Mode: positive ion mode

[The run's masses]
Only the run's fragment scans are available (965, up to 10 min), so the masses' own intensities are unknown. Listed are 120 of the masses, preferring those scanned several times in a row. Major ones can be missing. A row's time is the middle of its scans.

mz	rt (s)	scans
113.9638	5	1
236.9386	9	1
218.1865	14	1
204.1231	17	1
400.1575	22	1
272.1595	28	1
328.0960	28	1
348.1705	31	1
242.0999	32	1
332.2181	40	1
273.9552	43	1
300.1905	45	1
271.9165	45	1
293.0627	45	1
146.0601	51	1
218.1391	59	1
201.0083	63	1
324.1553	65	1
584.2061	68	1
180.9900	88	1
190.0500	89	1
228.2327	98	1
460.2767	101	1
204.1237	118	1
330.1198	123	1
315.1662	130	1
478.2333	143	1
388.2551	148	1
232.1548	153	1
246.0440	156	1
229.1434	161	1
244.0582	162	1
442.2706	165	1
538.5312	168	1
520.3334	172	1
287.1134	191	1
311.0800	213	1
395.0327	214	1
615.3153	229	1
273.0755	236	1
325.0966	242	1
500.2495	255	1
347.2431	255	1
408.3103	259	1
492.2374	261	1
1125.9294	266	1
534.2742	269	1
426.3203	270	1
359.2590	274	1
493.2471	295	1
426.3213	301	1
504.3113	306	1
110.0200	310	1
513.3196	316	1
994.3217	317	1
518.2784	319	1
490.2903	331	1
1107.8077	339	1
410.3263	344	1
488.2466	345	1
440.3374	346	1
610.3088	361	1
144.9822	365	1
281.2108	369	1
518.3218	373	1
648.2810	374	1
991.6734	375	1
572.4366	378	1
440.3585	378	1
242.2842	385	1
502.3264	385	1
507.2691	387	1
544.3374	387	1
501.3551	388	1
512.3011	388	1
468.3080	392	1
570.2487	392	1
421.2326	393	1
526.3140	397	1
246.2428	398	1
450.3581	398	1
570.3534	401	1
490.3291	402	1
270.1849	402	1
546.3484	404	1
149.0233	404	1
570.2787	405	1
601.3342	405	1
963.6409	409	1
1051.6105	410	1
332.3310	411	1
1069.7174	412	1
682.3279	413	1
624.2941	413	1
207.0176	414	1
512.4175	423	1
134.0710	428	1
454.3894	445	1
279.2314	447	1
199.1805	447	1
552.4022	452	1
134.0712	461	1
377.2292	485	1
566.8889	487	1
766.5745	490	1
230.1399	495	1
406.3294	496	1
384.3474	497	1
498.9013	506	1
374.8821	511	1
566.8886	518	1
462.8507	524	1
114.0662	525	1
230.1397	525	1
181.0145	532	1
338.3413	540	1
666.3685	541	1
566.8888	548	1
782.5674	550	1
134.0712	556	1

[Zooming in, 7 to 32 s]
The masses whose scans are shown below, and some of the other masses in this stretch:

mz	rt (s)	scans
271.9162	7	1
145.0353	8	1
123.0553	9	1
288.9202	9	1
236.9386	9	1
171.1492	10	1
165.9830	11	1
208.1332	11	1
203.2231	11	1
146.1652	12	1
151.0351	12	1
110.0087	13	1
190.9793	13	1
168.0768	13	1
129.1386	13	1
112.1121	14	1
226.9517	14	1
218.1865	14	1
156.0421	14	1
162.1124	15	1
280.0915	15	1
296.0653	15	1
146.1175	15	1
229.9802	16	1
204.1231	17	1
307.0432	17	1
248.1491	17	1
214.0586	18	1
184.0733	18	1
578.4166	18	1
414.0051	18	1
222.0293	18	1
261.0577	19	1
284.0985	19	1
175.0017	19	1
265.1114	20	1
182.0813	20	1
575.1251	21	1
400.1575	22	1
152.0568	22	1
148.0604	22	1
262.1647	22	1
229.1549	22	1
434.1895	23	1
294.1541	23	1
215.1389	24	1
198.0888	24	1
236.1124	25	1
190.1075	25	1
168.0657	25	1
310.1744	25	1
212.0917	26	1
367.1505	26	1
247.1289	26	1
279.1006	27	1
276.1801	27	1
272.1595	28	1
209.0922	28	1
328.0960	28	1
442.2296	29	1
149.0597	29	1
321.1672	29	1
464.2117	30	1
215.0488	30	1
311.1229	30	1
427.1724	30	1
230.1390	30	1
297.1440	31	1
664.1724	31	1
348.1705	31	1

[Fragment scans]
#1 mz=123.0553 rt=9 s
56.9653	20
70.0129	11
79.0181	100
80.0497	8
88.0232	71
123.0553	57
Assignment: Likely formula C6H6N2O ([M+H]+, ion C6H7N2O+).

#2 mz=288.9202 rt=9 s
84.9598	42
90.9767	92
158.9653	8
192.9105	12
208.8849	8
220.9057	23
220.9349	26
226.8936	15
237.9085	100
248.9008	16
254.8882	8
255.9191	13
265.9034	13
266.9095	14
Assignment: Reads as inorganic or metal-containing ion. Estimated probability 0.80.

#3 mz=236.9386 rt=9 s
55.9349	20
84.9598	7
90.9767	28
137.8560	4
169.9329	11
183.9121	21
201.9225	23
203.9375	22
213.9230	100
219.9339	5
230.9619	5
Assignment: Reads as inorganic or metal-containing ion. Estimated probability 0.80.

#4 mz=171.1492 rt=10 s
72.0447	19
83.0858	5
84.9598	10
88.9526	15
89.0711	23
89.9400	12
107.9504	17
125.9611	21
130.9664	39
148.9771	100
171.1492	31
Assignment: Best ion formula, uncertain: C9H19N2O+. Some main peaks are unassigned, so the spectrum may be mixed.

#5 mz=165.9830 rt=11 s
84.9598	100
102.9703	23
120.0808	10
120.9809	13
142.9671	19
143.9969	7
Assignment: Reads as inorganic or metal-containing ion. Estimated probability 0.80.

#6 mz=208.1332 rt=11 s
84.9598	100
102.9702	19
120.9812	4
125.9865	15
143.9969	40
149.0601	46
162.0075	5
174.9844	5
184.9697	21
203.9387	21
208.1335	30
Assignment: Best ion formula, uncertain: C12H18NO2+. Some main peaks are unassigned, so the spectrum may be mixed.

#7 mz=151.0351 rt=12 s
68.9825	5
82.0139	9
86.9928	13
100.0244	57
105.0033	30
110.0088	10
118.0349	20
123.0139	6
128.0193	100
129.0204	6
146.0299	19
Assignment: Reads as magnesium adduct ion (MgC5H7N2O2+). Estimated probability 0.79.

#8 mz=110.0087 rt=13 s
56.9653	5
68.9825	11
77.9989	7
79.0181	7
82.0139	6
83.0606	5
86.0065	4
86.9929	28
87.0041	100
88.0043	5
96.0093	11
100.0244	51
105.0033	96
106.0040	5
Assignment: Reads as magnesium adduct ion (MgC3H4NO2+). Estimated probability 0.94.

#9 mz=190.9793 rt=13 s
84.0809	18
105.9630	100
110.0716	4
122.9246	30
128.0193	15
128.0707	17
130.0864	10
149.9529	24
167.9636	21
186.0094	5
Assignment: Reads as inorganic or metal-containing ion. Estimated probability 0.80.

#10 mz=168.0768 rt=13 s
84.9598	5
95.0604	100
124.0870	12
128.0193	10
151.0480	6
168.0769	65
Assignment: Likely Spinacine, O=C(O)C1Cc2[nH]cnc2CN1 (C7H9N3O2, [M+H]+). This scan alone may not settle the call. Estimated probability 0.80.
Possible structures for C7H9N3O2 [M+H]+ (probability): Spinacine, O=C(O)C1Cc2[nH]cnc2CN1 (0.80) | other (0.20)

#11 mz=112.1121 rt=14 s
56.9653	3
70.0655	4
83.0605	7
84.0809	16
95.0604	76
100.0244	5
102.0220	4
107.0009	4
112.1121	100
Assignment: Ion formula C7H14N+; adduct and structure open. Possibly formed in the source.

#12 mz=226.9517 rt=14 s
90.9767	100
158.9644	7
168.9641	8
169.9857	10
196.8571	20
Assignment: Reads as salt cluster ion. Estimated probability 0.80.

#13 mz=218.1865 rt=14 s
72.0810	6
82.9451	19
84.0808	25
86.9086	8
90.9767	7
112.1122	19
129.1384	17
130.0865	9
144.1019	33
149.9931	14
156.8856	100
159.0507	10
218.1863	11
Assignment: Likely formula C10H23N3O2 ([M+H]+, ion C10H24N3O2+). Some main peaks are unassigned, so the spectrum may be mixed.

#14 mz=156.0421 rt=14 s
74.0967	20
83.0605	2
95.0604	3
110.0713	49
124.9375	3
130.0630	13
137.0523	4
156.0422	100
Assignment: Reads as inorganic or metal-containing ion. This scan alone may not settle the call. Estimated probability 0.78.

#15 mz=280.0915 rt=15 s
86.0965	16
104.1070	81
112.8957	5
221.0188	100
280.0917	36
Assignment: C8H20NO6P, seen as [M+Na]+; assigned to Glycero-3-phosphocholine, C[N+](C)(C)CCOP(=O)([O-])OCC(O)CO. Estimated probability 0.98.
Possible structures for C8H20NO6P [M+Na]+ (probability): Glycero-3-phosphocholine, C[N+](C)(C)CCOP(=O)([O-])OCC(O)CO (0.98) | other (0.02)

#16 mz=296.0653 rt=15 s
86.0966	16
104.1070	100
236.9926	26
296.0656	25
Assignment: Comes out with scan 15, and together they fit one molecule, C8H20NO6P, as [M+Na]+ there and [M+K]+ here. Likely Glycero-3-phosphocholine, C[N+](C)(C)CCOP(=O)([O-])OCC(O)CO (C8H20NO6P, [M+K]+). Estimated probability 0.87. Likely class: Glycerophospholipids.
Possible structures for C8H20NO6P [M+K]+ (probability): Glycero-3-phosphocholine, C[N+](C)(C)CCOP(=O)([O-])OCC(O)CO (0.87) | other (0.13)

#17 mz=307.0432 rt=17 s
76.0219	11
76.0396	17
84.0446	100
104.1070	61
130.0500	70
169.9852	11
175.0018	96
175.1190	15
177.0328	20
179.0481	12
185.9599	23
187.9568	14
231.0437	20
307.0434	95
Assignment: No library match. No confident formula. Neutral losses: C5H8O4 to 175.0018. Small ions: 130.0500 C5H8NO3+, 104.1070 C5H14NO+, 84.0446 C4H6NO+, 76.0396 C2H6NO2+.

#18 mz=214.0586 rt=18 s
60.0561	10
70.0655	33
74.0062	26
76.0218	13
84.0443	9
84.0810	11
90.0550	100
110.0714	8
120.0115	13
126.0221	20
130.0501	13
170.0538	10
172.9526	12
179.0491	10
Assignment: Best ion formula, uncertain: C6H13KN3O3+. This scan alone may not settle the call. Estimated probability 0.74.
Possible structures for C6H13N3O3 [M+K]+ (probability): Citrulline, NC(=O)NCCCC(N)C(=O)O (0.18) | other (0.82)

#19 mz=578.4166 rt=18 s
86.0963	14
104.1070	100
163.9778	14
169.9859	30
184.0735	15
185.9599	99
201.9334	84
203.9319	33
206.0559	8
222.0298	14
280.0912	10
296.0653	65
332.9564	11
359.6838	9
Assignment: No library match. No confident formula. Small ions: 104.1070 C5H14NO+, 86.0963 C5H12N+.

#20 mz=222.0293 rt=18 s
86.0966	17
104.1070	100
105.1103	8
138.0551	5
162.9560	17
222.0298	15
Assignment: Likely Phosphocholine, C[N+](C)(C)CCOP(=O)([O-])O (C5H14NO4P, [M+K]+). Estimated probability 0.78. Likely class: Organic phosphoric acids and derivatives.
Possible structures for C5H14NO4P [M+K]+ (probability): Phosphocholine, C[N+](C)(C)CCOP(=O)([O-])O (0.78) | other (0.22)

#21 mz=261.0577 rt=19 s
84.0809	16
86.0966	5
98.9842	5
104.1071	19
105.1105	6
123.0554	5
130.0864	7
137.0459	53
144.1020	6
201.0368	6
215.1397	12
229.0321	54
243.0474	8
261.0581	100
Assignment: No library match. No confident formula. Neutral losses: H2O to 243.0474, CH4O to 229.0321, C2H4O2 to 201.0368. Small ions: 137.0459 C5H5N4O+, 123.0554 C6H7N2O+.

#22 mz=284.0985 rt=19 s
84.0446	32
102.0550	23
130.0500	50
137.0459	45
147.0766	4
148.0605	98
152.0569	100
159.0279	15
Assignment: Best ion formula, uncertain: C10H14N5O5+. This scan alone may not settle the call. Estimated probability 0.73.
Possible structures for C10H13N5O5 [M+H]+ (probability): Crotonoside, Nc1nc(O)nc2c1ncn2C1OC(CO)C(O)C1O (0.10) | Guanosine, Nc1nc2c(ncn2C2OC(CO)C(O)C2O)c(=O)[nH]1 (0.04) | 7-beta-Ribofuranosylguanine, Nc1nc2ncn(C3OC(CO)C(O)C3O)c2c(=O)[nH]1 (0.04) | other (0.82)

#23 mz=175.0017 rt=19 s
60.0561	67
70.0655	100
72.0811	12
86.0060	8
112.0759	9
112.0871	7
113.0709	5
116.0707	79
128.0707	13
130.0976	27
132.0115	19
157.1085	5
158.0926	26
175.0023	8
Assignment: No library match. No confident formula.

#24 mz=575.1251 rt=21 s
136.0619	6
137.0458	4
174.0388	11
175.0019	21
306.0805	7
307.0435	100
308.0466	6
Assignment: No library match. Ranked ion formulas (unconfirmed): C16H29N6O13P2+, score 0.09. Small ions: 136.0619 C5H6N5+.

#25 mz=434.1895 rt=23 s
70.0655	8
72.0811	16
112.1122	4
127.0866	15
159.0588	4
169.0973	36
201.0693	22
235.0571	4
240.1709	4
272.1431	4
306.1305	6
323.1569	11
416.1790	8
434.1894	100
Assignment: Likely formula C17H31N5O4S2 ([M+H]+, ion C17H32N5O4S2+). Estimated probability 0.87.

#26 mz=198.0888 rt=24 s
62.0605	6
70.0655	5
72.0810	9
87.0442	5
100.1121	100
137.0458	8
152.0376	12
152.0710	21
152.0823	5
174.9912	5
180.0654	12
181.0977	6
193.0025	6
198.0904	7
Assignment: Ion formula C6H17NO4P+; adduct and structure open. This scan alone may not settle the call. Estimated probability 0.98.

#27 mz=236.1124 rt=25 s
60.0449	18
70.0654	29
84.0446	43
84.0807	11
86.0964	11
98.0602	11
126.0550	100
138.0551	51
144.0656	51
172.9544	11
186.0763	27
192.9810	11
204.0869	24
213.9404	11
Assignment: Likely Methyl 2-acetamido-2-deoxy-glucopyranoside, COC1OC(CO)C(O)C(O)C1NC(C)=O or a close isomer (C9H17NO6, [M+H]+). Estimated probability 0.80. Likely class: Organooxygen compounds.
Possible structures for C9H17NO6 [M+H]+ (probability): Methyl 2-acetamido-2-deoxy-glucopyranoside, COC1OC(CO)C(O)C(O)C1NC(C)=O (0.28) | COC1OC(CO)C(O)C(NC(C)=O)C1O (0.04) | COC1OC(C(O)CO)C(O)C1NC(C)=O (0.03) | other (0.65)

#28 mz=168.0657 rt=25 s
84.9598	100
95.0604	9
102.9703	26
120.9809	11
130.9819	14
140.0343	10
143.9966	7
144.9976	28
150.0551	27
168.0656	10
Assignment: Best ion formula, uncertain: C8H10NO3+. Possibly formed in the source. Some main peaks are unassigned, so the spectrum may be mixed.

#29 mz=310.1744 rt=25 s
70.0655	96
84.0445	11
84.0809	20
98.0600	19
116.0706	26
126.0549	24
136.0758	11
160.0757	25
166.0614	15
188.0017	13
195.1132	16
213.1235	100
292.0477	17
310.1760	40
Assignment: Likely Pro-Pro-Pro, O=C(O)C1CCCN1C(=O)C1CCCN1C(=O)C1CCCN1 or a close isomer (C15H23N3O4, [M+H]+). Estimated probability 0.74.

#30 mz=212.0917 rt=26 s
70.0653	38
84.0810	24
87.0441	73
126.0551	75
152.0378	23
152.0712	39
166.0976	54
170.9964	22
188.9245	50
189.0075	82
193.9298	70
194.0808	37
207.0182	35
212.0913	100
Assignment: Likely formula C10H13NO4 ([M+H]+, ion C10H14NO4+).

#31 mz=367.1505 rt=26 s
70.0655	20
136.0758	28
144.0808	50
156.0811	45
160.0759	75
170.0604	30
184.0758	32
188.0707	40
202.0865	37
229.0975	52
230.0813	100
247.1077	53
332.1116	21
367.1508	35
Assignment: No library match. Ranked ion formulas (unconfirmed): C17H23N2O7+, score 0.84. If right, neutral C17H22N2O7, [M+H]+. Small ions: 156.0811 C11H10N+, 144.0808 C10H10N+, 136.0758 C8H10NO+, 70.0655 C4H8N+.

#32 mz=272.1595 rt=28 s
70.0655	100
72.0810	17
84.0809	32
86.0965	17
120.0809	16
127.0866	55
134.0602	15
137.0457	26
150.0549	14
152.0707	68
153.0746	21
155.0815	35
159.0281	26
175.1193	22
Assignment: Likely formula C12H21N3O4 ([M+H]+, ion C12H22N3O4+). This scan alone may not settle the call. Estimated probability 0.80.

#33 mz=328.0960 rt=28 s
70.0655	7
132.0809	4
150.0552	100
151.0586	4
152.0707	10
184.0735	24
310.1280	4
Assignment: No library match. Ranked ion formulas (unconfirmed): C13H18N3O5S+, score 0.72. If right, neutral C13H17N3O5S, [M+H]+. Small ions: 152.0707 C8H10NO2+, 70.0655 C4H8N+.

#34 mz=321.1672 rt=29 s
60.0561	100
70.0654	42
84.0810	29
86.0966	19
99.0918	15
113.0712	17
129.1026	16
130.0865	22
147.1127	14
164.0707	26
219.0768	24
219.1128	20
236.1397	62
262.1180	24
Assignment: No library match. Ranked ion formulas (unconfirmed): C14H21N6O3+, score 0.38. Small ions: 130.0865 C6H12NO2+, 113.0712 C5H9N2O+, 86.0966 C5H12N+, 84.0810 C5H10N+, 70.0654 C4H8N+.

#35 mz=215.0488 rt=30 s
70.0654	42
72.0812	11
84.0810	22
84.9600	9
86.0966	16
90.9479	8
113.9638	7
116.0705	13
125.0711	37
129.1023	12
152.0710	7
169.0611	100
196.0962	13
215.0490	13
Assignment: Best ion formula, uncertain: C8H11N2O3S+. The call may need more than this one scan. Estimated probability 0.66.

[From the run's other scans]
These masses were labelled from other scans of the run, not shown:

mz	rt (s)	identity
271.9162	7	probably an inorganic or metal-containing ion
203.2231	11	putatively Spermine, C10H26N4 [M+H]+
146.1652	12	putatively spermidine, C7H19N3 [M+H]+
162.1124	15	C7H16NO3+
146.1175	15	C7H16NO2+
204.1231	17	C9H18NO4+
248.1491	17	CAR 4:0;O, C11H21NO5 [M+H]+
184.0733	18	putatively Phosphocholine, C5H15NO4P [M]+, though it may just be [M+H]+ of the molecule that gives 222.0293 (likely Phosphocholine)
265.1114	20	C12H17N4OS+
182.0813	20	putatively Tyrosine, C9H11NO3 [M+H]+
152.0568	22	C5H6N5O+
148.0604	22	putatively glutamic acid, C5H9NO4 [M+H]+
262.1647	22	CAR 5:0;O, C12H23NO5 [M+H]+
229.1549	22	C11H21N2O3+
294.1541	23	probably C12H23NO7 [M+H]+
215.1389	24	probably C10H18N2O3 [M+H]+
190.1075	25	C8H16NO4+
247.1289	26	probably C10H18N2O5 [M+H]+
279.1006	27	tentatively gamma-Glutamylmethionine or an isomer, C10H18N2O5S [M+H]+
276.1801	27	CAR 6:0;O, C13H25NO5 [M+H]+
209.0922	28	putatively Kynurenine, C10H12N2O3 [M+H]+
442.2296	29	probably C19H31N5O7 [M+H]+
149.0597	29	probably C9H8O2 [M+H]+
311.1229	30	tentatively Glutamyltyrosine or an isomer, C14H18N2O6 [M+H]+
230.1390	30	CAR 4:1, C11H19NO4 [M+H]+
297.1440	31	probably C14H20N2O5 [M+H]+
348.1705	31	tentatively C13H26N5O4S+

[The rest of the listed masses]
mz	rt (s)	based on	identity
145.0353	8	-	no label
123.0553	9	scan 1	probably C6H6N2O [M+H]+
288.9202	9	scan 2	probably an inorganic or metal-containing ion
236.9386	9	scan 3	probably an inorganic or metal-containing ion
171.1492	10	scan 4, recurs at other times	tentatively C9H19N2O+ (the spectrum may be mixed) (perhaps background, or a peak's tail)
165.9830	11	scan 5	probably an inorganic or metal-containing ion
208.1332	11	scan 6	tentatively C12H18NO2+ (the spectrum may be mixed)
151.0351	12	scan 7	probably a magnesium adduct ion
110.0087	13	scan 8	probably a magnesium adduct ion
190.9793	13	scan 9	probably an inorganic or metal-containing ion
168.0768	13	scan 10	likely Spinacine, C7H9N3O2 [M+H]+
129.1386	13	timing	probably [M+H-NH3]+ of the molecule that gives 146.1652 (putatively spermidine)
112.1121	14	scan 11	probably C7H14N+
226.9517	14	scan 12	probably a salt cluster ion
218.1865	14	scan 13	probably C10H23N3O2 [M+H]+ (the spectrum may be mixed)
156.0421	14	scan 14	probably an inorganic or metal-containing ion
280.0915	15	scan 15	Glycero-3-phosphocholine, C8H20NO6P [M+Na]+
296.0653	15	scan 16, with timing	probably [M+K]+ of the molecule that gives 280.0915 (Glycero-3-phosphocholine)
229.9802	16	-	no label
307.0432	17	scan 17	no label
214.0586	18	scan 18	tentatively C6H13KN3O3+
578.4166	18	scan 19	no label
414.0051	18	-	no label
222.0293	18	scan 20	likely Phosphocholine, C5H14NO4P [M+K]+
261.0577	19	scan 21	no label
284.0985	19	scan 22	tentatively C10H14N5O5+
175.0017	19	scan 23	no label
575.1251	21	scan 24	no label
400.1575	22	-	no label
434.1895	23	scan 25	probably C17H31N5O4S2 [M+H]+
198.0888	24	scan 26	probably C6H17NO4P+
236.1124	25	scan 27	likely Methyl 2-acetamido-2-deoxy-glucopyranoside or an isomer, C9H17NO6 [M+H]+
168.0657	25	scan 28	tentatively C8H10NO3+ (the spectrum may be mixed)
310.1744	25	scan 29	likely Pro-Pro-Pro or an isomer, C15H23N3O4 [M+H]+
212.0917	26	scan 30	probably C10H13NO4 [M+H]+
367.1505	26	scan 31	no label
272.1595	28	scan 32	probably C12H21N3O4 [M+H]+
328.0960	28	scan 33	no label
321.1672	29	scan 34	no label
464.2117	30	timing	probably [M+Na]+ of the molecule that gives 442.2296 (C19H31N5O7)
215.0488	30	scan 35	tentatively C8H11N2O3S+
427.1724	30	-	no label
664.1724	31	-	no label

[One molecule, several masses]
- At 12 s, 2 masses probably come from one molecule, putatively spermidine (C7H19N3): 146.1652 [M+H]+ and 129.1386 [M+H-NH3]+.
- At 15 s, 2 masses probably come from one molecule, Glycero-3-phosphocholine (C8H20NO6P): 280.0915 [M+Na]+ and 296.0653 [M+K]+.
- At 29 s, 2 masses probably come from one molecule, C19H31N5O7: 442.2296 [M+H]+ and 464.2117 [M+Na]+.